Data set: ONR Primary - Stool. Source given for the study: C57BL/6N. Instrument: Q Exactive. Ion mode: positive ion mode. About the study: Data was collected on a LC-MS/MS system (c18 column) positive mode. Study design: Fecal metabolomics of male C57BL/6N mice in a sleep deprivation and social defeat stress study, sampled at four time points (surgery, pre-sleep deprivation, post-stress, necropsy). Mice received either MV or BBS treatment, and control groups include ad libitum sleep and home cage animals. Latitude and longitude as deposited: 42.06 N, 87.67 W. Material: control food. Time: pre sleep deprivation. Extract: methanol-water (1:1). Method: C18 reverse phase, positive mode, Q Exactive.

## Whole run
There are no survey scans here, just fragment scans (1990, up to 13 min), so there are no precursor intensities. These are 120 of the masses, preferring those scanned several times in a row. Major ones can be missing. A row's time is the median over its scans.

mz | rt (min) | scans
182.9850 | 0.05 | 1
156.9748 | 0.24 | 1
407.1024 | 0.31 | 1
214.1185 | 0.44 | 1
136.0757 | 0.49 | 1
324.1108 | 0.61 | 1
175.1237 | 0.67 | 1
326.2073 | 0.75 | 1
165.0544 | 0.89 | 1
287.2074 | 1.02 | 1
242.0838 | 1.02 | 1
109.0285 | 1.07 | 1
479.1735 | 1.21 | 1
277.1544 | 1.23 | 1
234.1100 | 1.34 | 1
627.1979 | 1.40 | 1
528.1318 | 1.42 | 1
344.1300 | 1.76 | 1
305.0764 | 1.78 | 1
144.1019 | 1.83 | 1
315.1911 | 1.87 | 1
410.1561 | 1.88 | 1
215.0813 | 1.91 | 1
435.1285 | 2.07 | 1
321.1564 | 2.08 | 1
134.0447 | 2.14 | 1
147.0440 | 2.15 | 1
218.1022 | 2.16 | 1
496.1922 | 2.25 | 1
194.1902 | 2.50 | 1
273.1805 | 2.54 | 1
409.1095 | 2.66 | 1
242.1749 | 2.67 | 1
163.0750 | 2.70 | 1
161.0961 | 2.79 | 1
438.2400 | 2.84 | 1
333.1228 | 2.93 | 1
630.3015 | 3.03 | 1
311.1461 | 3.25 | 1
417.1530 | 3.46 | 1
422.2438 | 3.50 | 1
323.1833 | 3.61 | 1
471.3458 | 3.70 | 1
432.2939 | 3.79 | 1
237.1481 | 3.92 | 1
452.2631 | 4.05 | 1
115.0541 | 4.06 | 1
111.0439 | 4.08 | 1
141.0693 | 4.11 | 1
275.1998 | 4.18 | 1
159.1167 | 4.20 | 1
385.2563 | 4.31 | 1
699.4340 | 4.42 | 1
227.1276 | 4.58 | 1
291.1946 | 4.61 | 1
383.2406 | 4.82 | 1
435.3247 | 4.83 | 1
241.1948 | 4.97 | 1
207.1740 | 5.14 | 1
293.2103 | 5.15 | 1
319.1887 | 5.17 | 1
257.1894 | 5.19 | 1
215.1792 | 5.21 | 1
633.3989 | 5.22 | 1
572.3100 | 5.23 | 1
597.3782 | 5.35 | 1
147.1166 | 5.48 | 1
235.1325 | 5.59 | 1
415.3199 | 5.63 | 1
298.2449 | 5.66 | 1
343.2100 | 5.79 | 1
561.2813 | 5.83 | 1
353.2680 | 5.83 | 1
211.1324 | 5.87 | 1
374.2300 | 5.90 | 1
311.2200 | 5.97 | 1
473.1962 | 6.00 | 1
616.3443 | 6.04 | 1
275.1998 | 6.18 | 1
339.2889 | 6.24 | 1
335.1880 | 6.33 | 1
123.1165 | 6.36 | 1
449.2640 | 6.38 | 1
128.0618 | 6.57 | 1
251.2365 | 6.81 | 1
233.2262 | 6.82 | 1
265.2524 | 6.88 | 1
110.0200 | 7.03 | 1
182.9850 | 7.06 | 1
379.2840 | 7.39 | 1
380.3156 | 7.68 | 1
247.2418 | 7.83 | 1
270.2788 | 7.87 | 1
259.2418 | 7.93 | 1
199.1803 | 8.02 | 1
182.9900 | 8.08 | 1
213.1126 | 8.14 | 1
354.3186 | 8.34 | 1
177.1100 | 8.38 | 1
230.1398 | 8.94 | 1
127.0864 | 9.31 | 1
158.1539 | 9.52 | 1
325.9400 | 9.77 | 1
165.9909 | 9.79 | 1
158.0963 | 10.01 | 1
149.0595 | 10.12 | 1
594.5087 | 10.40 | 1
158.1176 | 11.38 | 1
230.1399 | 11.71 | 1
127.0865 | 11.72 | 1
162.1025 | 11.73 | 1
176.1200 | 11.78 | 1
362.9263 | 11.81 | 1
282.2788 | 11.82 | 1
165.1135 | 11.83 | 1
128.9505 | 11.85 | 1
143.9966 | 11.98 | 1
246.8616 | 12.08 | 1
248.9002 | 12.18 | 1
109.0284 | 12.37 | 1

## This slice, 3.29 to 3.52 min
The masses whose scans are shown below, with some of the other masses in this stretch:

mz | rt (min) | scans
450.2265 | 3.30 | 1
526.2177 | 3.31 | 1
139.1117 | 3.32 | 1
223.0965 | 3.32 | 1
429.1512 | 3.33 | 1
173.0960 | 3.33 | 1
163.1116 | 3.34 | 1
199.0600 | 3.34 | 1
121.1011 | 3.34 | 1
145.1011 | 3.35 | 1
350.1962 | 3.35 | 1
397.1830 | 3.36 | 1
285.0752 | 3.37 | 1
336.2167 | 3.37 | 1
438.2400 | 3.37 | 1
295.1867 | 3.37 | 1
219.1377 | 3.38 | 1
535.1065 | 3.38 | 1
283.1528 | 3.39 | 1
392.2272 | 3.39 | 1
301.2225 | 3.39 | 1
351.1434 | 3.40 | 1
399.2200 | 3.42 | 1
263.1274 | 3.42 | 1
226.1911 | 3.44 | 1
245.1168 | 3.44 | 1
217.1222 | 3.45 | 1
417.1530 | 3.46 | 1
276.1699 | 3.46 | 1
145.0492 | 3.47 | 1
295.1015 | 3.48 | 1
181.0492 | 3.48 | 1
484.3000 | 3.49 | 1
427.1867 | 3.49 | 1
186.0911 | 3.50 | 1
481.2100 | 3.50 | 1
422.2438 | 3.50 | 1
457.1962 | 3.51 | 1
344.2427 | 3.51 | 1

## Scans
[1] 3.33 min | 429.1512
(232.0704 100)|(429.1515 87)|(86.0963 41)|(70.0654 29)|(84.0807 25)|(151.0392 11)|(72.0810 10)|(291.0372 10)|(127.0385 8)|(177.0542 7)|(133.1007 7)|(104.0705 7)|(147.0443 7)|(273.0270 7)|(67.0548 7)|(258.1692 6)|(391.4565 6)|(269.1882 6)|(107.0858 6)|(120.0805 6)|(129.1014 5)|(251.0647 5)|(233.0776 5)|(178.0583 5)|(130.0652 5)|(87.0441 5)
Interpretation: Fragments with one fitting formula: 133.1007 C10H13+, 120.0805 C8H10N+, 107.0858 C8H11+, 104.0705 C4H10NO2+, 86.0963 C5H12N+, 84.0807 C5H10N+, 72.0810 C4H10N+, 70.0654 C4H8N+, 67.0548 C5H7+. No confident formula. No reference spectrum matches.

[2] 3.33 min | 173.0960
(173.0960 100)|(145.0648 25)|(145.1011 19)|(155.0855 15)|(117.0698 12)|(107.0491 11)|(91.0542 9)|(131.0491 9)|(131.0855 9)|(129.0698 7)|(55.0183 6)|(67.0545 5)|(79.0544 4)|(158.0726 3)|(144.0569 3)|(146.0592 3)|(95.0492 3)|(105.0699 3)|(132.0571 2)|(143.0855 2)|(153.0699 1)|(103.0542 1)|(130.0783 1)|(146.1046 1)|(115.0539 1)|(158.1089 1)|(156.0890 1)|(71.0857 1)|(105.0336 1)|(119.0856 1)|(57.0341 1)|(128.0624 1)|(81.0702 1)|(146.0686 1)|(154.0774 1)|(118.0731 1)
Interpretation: The ion is C12H13O+. (p = 1.00).
Annotated peaks: 173.0960: precursor; 158.0726: C11H10O+•; 155.0855: C12H11+ (H2O lost); 145.1011: C11H13+ (CO lost); 145.0648: C10H9O+ (C2H4 lost); 144.0569: C10H8O+•; 143.0855: C11H11+ (CH2O lost); 131.0855: C10H11+ (C2H2O lost); 131.0491: C9H7O+ (C3H6 lost); 129.0698: C10H9+ (C2H4O lost); 117.0698: C9H9+ (C3H4O lost); 115.0539: C9H7+ (C3H6O lost); 107.0491: C7H7O+ (C5H6 lost); 105.0699: C8H9+ (C4H4O lost); 103.0542: C8H7+ (C4H6O lost); 95.0492: C6H7O+ (C6H6 lost); 91.0542: C7H7+ (C5H6O lost); 79.0544: C6H7+ (C6H6O lost); 67.0545: C5H7+; 55.0183: C3H3O+

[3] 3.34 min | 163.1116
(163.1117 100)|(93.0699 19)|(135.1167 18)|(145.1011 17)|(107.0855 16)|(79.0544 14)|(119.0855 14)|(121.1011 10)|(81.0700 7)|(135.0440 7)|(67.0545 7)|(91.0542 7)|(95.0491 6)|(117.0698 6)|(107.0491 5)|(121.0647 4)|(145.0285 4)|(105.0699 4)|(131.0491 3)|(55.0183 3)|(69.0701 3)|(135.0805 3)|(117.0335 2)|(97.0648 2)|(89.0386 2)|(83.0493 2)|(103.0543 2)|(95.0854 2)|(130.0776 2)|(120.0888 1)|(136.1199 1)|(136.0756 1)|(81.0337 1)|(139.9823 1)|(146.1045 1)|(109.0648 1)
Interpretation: The ion is C11H15O+. (p = 1.00).
Annotated peaks: 163.1117: precursor; 145.1011: C11H13+ (H2O lost); 135.1167: C10H15+ (CO lost); 135.0805: C9H11O+ (C2H4 lost); 121.1011: C9H13+ (C2H2O lost); 121.0647: C8H9O+ (C3H6 lost); 119.0855: C9H11+ (C2H4O lost); 117.0698: C9H9+ (C2H6O lost); 109.0648: C7H9O+ (C4H6 lost); 107.0855: C8H11+ (C3H4O lost); 107.0491: C7H7O+ (C4H8 lost); 105.0699: C8H9+ (C3H6O lost); 103.0543: C8H7+ (C3H8O lost); 97.0648: C6H9O+ (C5H6 lost); 95.0854: C7H11+ (C4H4O lost); 95.0491: C6H7O+ (C5H8 lost); 93.0699: C7H9+ (C4H6O lost); 91.0542: C7H7+ (C4H8O lost); 89.0386: C7H5+ (C4H10O lost); 83.0493: C5H7O+ (C6H8 lost); 81.0700: C6H9+ (C5H6O lost); 81.0337: C5H5O+ (C6H10 lost); 79.0544: C6H7+ (C5H8O lost); 69.0701: C5H9+ (C6H6O lost); 67.0545: C5H7+ (C6H8O lost); 55.0183: C3H3O+

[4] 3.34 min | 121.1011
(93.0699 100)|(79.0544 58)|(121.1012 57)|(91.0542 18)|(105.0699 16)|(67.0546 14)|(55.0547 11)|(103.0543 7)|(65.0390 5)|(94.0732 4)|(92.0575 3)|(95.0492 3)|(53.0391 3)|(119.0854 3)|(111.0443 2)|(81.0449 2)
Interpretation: The ion is C9H13+. (p = 1.00).
Annotated peaks: 121.1012: precursor; 105.0699: C8H9+ (CH4 lost); 93.0699: C7H9+ (C2H4 lost); 91.0542: C7H7+ (C2H6 lost); 79.0544: C6H7+ (C3H6 lost); 67.0546: C5H7+ (C4H6 lost); 65.0390: C5H5+ (C4H8 lost); 55.0547: C4H7+ (C5H6 lost)

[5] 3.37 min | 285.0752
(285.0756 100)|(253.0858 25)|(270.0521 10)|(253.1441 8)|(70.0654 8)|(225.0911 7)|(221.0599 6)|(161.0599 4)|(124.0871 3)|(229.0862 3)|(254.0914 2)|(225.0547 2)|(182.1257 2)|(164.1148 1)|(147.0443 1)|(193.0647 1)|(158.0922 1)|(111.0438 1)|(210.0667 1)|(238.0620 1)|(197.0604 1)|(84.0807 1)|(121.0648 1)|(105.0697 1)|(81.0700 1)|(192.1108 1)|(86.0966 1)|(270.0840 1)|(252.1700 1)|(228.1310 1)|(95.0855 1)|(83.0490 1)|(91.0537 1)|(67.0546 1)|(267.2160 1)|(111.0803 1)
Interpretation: Neutral losses: CH2O2 + H2O to 221.0599. Fragments with one fitting formula: 158.0922 C6H12N3O2+, 111.0438 C6H7O2+, 70.0654 C4H8N+. No confident formula. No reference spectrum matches.

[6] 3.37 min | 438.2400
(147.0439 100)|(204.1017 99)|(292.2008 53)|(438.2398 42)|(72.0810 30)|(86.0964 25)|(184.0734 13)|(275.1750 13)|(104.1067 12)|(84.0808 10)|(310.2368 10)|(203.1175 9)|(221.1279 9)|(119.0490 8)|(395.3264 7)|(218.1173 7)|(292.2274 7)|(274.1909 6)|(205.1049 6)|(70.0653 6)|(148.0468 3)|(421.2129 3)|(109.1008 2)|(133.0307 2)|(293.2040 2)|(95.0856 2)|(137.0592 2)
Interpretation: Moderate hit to Dicoumaroyl Spermidine, O=C(C=Cc1ccc(O)cc1)NCCCCNCCCNC(=O)C=Cc1ccc(O)cc1; C25H31N3O4 as [M+H]+. The formula is firmer than the structure. Compound class: Benzenoids / Benzene and substituted derivatives.
Annotated peaks: 438.2398: precursor; 421.2129: C25H29N2O4+ (NH3 lost); 292.2008: C16H26N3O2+; 275.1750: C16H23N2O2+; 274.1909: C16H24N3O+; 221.1279: C12H17N2O2+; 204.1017: C12H14NO2+; 203.1175: C12H15N2O+; 147.0439: C9H7O2+; 119.0490: C8H7O+; 72.0810: C4H10N+

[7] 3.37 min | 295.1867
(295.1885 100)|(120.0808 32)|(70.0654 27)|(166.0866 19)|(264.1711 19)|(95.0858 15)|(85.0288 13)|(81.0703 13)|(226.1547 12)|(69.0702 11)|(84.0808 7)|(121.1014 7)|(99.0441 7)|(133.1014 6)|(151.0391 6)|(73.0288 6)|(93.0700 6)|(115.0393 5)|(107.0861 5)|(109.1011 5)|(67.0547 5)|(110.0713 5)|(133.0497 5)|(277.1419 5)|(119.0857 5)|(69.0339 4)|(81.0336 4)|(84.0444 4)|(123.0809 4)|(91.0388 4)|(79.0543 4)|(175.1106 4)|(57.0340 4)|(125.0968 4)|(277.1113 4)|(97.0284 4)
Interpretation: Fragments with one fitting formula: 115.0393 C5H7O3+, 110.0713 C5H8N3+, 109.1011 C8H13+, 99.0441 C5H7O2+, 95.0858 C7H11+, 93.0700 C7H9+, 91.0388 C3H7O3+, 85.0288 C4H5O2+, 84.0808 C5H10N+, 84.0444 C4H6NO+, 81.0703 C6H9+, 81.0336 C5H5O+, 79.0543 C6H7+, 73.0288 C3H5O2+, 70.0654 C4H8N+, 69.0702 C5H9+, 69.0339 C4H5O+, 67.0547 C5H7+, 57.0340 C3H5O+. No confident formula. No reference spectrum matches.

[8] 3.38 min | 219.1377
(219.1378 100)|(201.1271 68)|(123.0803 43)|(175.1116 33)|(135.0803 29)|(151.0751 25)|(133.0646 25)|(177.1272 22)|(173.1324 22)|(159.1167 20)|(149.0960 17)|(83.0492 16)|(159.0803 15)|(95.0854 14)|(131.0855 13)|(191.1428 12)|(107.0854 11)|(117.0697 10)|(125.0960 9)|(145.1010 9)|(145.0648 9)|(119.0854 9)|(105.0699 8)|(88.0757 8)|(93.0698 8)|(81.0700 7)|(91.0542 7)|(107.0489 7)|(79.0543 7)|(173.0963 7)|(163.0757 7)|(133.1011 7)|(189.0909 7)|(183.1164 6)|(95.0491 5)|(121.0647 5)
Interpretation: The ion is C14H19O2+. (p = 1.00).
Annotated peaks: 219.1378: precursor; 201.1271: C14H17O+ (H2O lost); 191.1428: C13H19O+ (CO lost); 189.0909: C12H13O2+ (C2H6 lost); 183.1164: C14H15+ (2 H2O lost); 177.1272: C12H17O+ (C2H2O lost); 175.1116: C12H15O+ (C2H4O lost); 173.1324: C13H17+ (CH2O2 lost); 173.0963: C12H13O+ (C2H6O lost); 163.0757: C10H11O2+ (C4H8 lost); 159.1167: C12H15+ (C2H4O2 lost); 159.0803: C11H11O+ (C3H8O lost); 151.0751: C9H11O2+ (C5H8 lost); 149.0960: C10H13O+ (C4H6O lost); 145.1010: C11H13+ (C3H6O2 lost); 145.0648: C10H9O+ (C4H10O lost); 135.0803: C9H11O+ (C5H8O lost); 133.1011: C10H13+ (C4H6O2 lost); 133.0646: C9H9O+ (C5H10O lost); 131.0855: C10H11+ (C4H8O2 lost); 125.0960: C8H13O+ (C6H6O lost); 123.0803: C8H11O+ (C6H8O lost); 121.0647: C8H9O+ (C6H10O lost); 119.0854: C9H11+; 117.0697: C9H9+; 107.0854: C8H11+; 107.0489: C7H7O+; 105.0699: C8H9+; 95.0854: C7H11+; 95.0491: C6H7O+; 93.0698: C7H9+; 91.0542: C7H7+; 83.0492: C5H7O+; 81.0700: C6H9+; 79.0543: C6H7+

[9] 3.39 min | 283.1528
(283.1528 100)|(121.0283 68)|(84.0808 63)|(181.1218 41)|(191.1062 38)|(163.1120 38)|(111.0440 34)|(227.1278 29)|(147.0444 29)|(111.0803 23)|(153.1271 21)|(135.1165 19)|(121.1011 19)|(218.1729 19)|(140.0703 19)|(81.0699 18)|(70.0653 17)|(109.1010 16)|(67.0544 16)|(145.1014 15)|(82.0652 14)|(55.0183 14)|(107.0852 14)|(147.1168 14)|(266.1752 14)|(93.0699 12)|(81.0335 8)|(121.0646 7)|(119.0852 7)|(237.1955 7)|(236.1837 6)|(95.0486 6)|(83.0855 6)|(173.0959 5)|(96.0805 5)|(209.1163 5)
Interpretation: Neutral losses: C6H10O5 to 121.1011. Fragments with one fitting formula: 163.1120 C11H15O+, 153.1271 C10H17O+, 147.1168 C11H15+, 145.1014 C11H13+, 135.1165 C10H15+, 121.1011 C9H13+, 121.0646 C8H9O+, 119.0852 C9H11+, 111.0803 C7H11O+, 111.0440 C6H7O2+, 109.1010 C8H13+, 107.0852 C8H11+, 96.0805 C6H10N+, 93.0699 C7H9+, 84.0808 C5H10N+, 83.0855 C6H11+, 82.0652 C5H8N+, 81.0699 C6H9+, 81.0335 C5H5O+, 70.0653 C4H8N+, 67.0544 C5H7+, 55.0183 C3H3O+. No confident formula. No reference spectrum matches.

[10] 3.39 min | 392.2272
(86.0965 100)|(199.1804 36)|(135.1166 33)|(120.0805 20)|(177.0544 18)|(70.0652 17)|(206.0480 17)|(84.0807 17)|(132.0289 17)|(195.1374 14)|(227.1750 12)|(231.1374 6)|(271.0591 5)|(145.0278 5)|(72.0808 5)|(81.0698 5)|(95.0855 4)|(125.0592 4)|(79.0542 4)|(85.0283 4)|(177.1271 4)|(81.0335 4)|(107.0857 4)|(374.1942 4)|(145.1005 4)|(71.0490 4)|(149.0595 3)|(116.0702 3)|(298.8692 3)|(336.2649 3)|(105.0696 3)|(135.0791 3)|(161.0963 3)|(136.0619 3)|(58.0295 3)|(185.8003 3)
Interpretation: Fragments with one fitting formula: 135.1166 C10H15+, 120.0805 C8H10N+, 86.0965 C5H12N+, 84.0807 C5H10N+, 70.0652 C4H8N+. No confident formula. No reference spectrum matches.

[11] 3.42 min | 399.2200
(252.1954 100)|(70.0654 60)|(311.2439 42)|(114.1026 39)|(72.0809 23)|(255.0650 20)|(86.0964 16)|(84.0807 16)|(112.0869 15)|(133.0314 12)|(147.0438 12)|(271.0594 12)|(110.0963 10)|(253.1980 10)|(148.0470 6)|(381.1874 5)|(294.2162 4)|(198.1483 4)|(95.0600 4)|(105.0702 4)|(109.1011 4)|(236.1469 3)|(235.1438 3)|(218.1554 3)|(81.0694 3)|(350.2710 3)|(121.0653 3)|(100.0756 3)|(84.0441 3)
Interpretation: Fragments with one fitting formula: 114.1026 C5H12N3+, 112.0869 C5H10N3+, 110.0963 C7H12N+, 86.0964 C5H12N+, 84.0807 C5H10N+, 72.0809 C4H10N+, 70.0654 C4H8N+. No confident formula. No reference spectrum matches.

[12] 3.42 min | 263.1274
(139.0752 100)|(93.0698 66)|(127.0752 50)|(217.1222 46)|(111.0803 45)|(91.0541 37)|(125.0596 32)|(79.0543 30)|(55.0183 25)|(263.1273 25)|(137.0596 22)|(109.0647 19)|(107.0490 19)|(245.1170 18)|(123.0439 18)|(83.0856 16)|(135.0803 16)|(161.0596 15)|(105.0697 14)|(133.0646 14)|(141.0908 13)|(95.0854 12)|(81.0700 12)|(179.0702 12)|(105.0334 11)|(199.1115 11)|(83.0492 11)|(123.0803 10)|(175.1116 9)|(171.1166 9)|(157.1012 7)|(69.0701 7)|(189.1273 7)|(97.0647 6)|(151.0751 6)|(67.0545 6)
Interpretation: The ion is C15H19O4+. (p = 1.00).
Annotated peaks: 263.1273: precursor; 245.1170: C15H17O3+ (H2O lost); 217.1222: C14H17O2+ (CH2O2 lost); 199.1115: C14H15O+ (CH2O2 + H2O lost); 189.1273: C13H17O+ (C2H2O3 lost); 179.0702: C10H11O3+ (C5H8O lost); 175.1116: C12H15O+ (C3H4O3 lost); 171.1166: C13H15+ (C2H4O4 lost); 161.0596: C10H9O2+; 157.1012: C12H13+; 151.0751: C9H11O2+; 141.0908: C8H13O2+; 139.0752: C8H11O2+; 137.0596: C8H9O2+; 135.0803: C9H11O+; 133.0646: C9H9O+; 127.0752: C7H11O2+; 125.0596: C7H9O2+; 123.0803: C8H11O+; 123.0439: C7H7O2+; 111.0803: C7H11O+; 109.0647: C7H9O+; 107.0490: C7H7O+; 105.0697: C8H9+; 105.0334: C7H5O+; 97.0647: C6H9O+; 95.0854: C7H11+; 93.0698: C7H9+; 91.0541: C7H7+; 83.0856: C6H11+; 83.0492: C5H7O+; 81.0700: C6H9+; 79.0543: C6H7+; 69.0701: C5H9+; 67.0545: C5H7+; 55.0183: C3H3O+

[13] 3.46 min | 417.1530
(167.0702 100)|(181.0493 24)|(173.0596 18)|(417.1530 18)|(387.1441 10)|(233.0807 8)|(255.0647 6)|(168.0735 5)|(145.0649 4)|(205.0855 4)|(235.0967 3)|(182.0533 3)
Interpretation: The ion is C22H25O8+. (p = 0.99). Likely class: Furanoid lignans.
Candidates for C22H26O9 [M+H-H2O]+, with the chance of each: Ciwujiatone, COc1cc(C(=O)C2COC(c3cc(OC)c(O)c(OC)c3)C2CO)cc(OC)c1O (0.34); none of these (0.66)
Annotated peaks: 417.1530: precursor; 387.1441: C21H23O7+ (CH2O lost); 255.0647: C15H11O4+; 233.0807: C13H13O4+; 205.0855: C12H13O3+; 181.0493: C9H9O4+; 173.0596: C11H9O2+; 167.0702: C9H11O3+; 145.0649: C10H9O+

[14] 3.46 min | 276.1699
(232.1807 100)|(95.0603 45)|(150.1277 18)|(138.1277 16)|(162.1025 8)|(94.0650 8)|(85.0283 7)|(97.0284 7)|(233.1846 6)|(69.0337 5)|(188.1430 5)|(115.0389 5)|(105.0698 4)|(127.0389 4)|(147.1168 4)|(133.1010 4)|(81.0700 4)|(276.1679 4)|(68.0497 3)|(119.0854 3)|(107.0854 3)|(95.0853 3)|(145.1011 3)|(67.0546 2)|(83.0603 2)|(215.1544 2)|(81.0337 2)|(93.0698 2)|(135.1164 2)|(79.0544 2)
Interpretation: The ion is C15H22N3O2+. (p = 0.95).
Candidates for C15H21N3O2 [M+H]+, with the chance of each: CCCCCc1cccn1C(Cc1cnc[nH]1)C(=O)O (in silico) (0.12); none of these (0.88)
Annotated peaks: 276.1679: precursor; 232.1807: C14H22N3+ (CO2 lost); 188.1430: C13H18N+ (C2H4N2O2 lost); 162.1025: C9H12N3+; 150.1277: C10H16N+; 147.1168: C11H15+; 138.1277: C9H16N+; 105.0698: C8H9+; 97.0284: C5H5O2+; 95.0603: C5H7N2+; 94.0650: C6H8N+; 85.0283: C4H5O2+; 69.0337: C4H5O+

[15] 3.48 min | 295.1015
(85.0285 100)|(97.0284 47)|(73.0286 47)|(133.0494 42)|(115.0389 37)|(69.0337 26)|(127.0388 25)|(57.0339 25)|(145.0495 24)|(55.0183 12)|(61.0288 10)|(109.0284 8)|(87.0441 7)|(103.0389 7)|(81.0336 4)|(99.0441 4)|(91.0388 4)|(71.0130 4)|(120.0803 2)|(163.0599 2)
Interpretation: The ion is C11H19O9+. (p = 1.00).
Annotated peaks: 145.0495: C6H9O4+; 133.0494: C5H9O4+; 127.0388: C6H7O3+; 115.0389: C5H7O3+; 109.0284: C6H5O2+; 103.0389: C4H7O3+; 99.0441: C5H7O2+; 97.0284: C5H5O2+; 87.0441: C4H7O2+; 85.0285: C4H5O2+; 81.0336: C5H5O+; 73.0286: C3H5O2+; 69.0337: C4H5O+; 61.0288: C2H5O2+; 57.0339: C3H5O+; 55.0183: C3H3O+

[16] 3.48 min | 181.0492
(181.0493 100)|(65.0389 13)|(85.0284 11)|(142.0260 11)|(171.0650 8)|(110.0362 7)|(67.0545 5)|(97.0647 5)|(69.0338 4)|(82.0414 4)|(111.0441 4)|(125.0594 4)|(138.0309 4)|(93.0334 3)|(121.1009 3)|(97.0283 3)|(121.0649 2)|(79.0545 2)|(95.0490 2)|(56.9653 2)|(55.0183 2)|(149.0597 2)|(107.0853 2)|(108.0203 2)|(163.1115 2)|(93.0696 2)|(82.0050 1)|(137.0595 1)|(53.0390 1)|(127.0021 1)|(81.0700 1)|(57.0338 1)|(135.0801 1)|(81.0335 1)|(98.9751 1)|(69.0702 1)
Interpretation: The ion is C9H9O4+. (p = 1.00).
Annotated peaks: 181.0493: precursor; 142.0260: C6H6O4+•; 138.0309: C7H6O3+•; 137.0595: C8H9O2+ (CO2 lost); 127.0021: C5H3O4+ (C4H6 lost); 125.0594: C7H9O2+ (C2O2 lost); 111.0441: C6H7O2+ (C3H2O2 lost); 110.0362: C6H6O2+•; 108.0203: C6H4O2+•; 97.0647: C6H9O+ (C3O3 lost); 97.0283: C5H5O2+ (C4H4O2 lost); 95.0490: C6H7O+ (C3H2O3 lost); 93.0696: C7H9+ (C2O4 lost); 93.0334: C6H5O+ (C3H4O3 lost); 85.0284: C4H5O2+ (C5H4O2 lost); 82.0050: C4H2O2+•; 81.0700: C6H9+ (C3O4 lost); 81.0335: C5H5O+; 79.0545: C6H7+; 69.0338: C4H5O+; 67.0545: C5H7+; 65.0389: C5H5+; 57.0338: C3H5O+; 55.0183: C3H3O+; 53.0390: C4H5+

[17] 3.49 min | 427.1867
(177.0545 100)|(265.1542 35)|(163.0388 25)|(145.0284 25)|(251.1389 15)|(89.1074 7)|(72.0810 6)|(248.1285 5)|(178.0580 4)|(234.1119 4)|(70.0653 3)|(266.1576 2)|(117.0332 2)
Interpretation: C23H27N2O6+; most likely C23H26N2O6 as [M+H]+. No structure assigned. (p = 1.00). Likely class: Phenols.
Candidates for C23H26N2O6 [M+H]+, with the chance of each: COc1cc(C=CC(=O)NCCCCNC(=O)C=Cc2ccc(O)c(O)c2)ccc1O (in silico) (0.20); none of these (0.80)
Annotated peaks: 265.1542: C14H21N2O3+; 251.1389: C13H19N2O3+; 248.1285: C14H18NO3+; 234.1119: C13H16NO3+; 177.0545: C10H9O3+; 163.0388: C9H7O3+; 145.0284: C9H5O2+; 89.1074: C4H13N2+; 72.0810: C4H10N+

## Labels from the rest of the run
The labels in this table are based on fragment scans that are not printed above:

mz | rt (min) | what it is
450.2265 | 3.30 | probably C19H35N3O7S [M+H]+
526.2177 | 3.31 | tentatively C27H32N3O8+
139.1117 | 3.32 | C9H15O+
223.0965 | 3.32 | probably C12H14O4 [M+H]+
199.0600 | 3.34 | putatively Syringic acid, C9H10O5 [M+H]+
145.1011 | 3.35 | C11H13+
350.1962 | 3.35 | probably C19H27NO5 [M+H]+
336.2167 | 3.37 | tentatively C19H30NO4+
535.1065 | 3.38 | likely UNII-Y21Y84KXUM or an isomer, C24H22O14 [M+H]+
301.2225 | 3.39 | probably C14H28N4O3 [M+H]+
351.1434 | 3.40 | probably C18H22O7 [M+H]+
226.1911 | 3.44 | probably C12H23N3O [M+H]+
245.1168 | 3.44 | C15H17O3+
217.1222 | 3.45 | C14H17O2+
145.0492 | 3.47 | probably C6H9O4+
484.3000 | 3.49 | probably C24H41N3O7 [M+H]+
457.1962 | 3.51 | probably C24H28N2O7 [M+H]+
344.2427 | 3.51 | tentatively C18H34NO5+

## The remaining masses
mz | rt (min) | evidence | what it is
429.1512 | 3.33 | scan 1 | unlabelled
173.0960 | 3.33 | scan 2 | C12H13O+
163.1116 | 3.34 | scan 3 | C11H15O+
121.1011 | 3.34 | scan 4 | C9H13+
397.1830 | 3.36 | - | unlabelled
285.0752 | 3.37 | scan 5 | unlabelled
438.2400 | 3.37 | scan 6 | tentatively Dicoumaroyl Spermidine or an isomer, C25H31N3O4 [M+H]+
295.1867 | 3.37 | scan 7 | unlabelled
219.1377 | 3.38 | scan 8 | C14H19O2+
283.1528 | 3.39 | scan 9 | unlabelled
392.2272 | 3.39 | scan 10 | unlabelled
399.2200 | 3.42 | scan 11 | unlabelled
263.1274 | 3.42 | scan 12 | C15H19O4+
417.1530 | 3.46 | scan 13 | C22H25O8+
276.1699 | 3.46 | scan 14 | C15H22N3O2+
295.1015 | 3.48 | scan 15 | C11H19O9+
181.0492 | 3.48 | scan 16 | C9H9O4+
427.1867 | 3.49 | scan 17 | probably C23H26N2O6 [M+H]+
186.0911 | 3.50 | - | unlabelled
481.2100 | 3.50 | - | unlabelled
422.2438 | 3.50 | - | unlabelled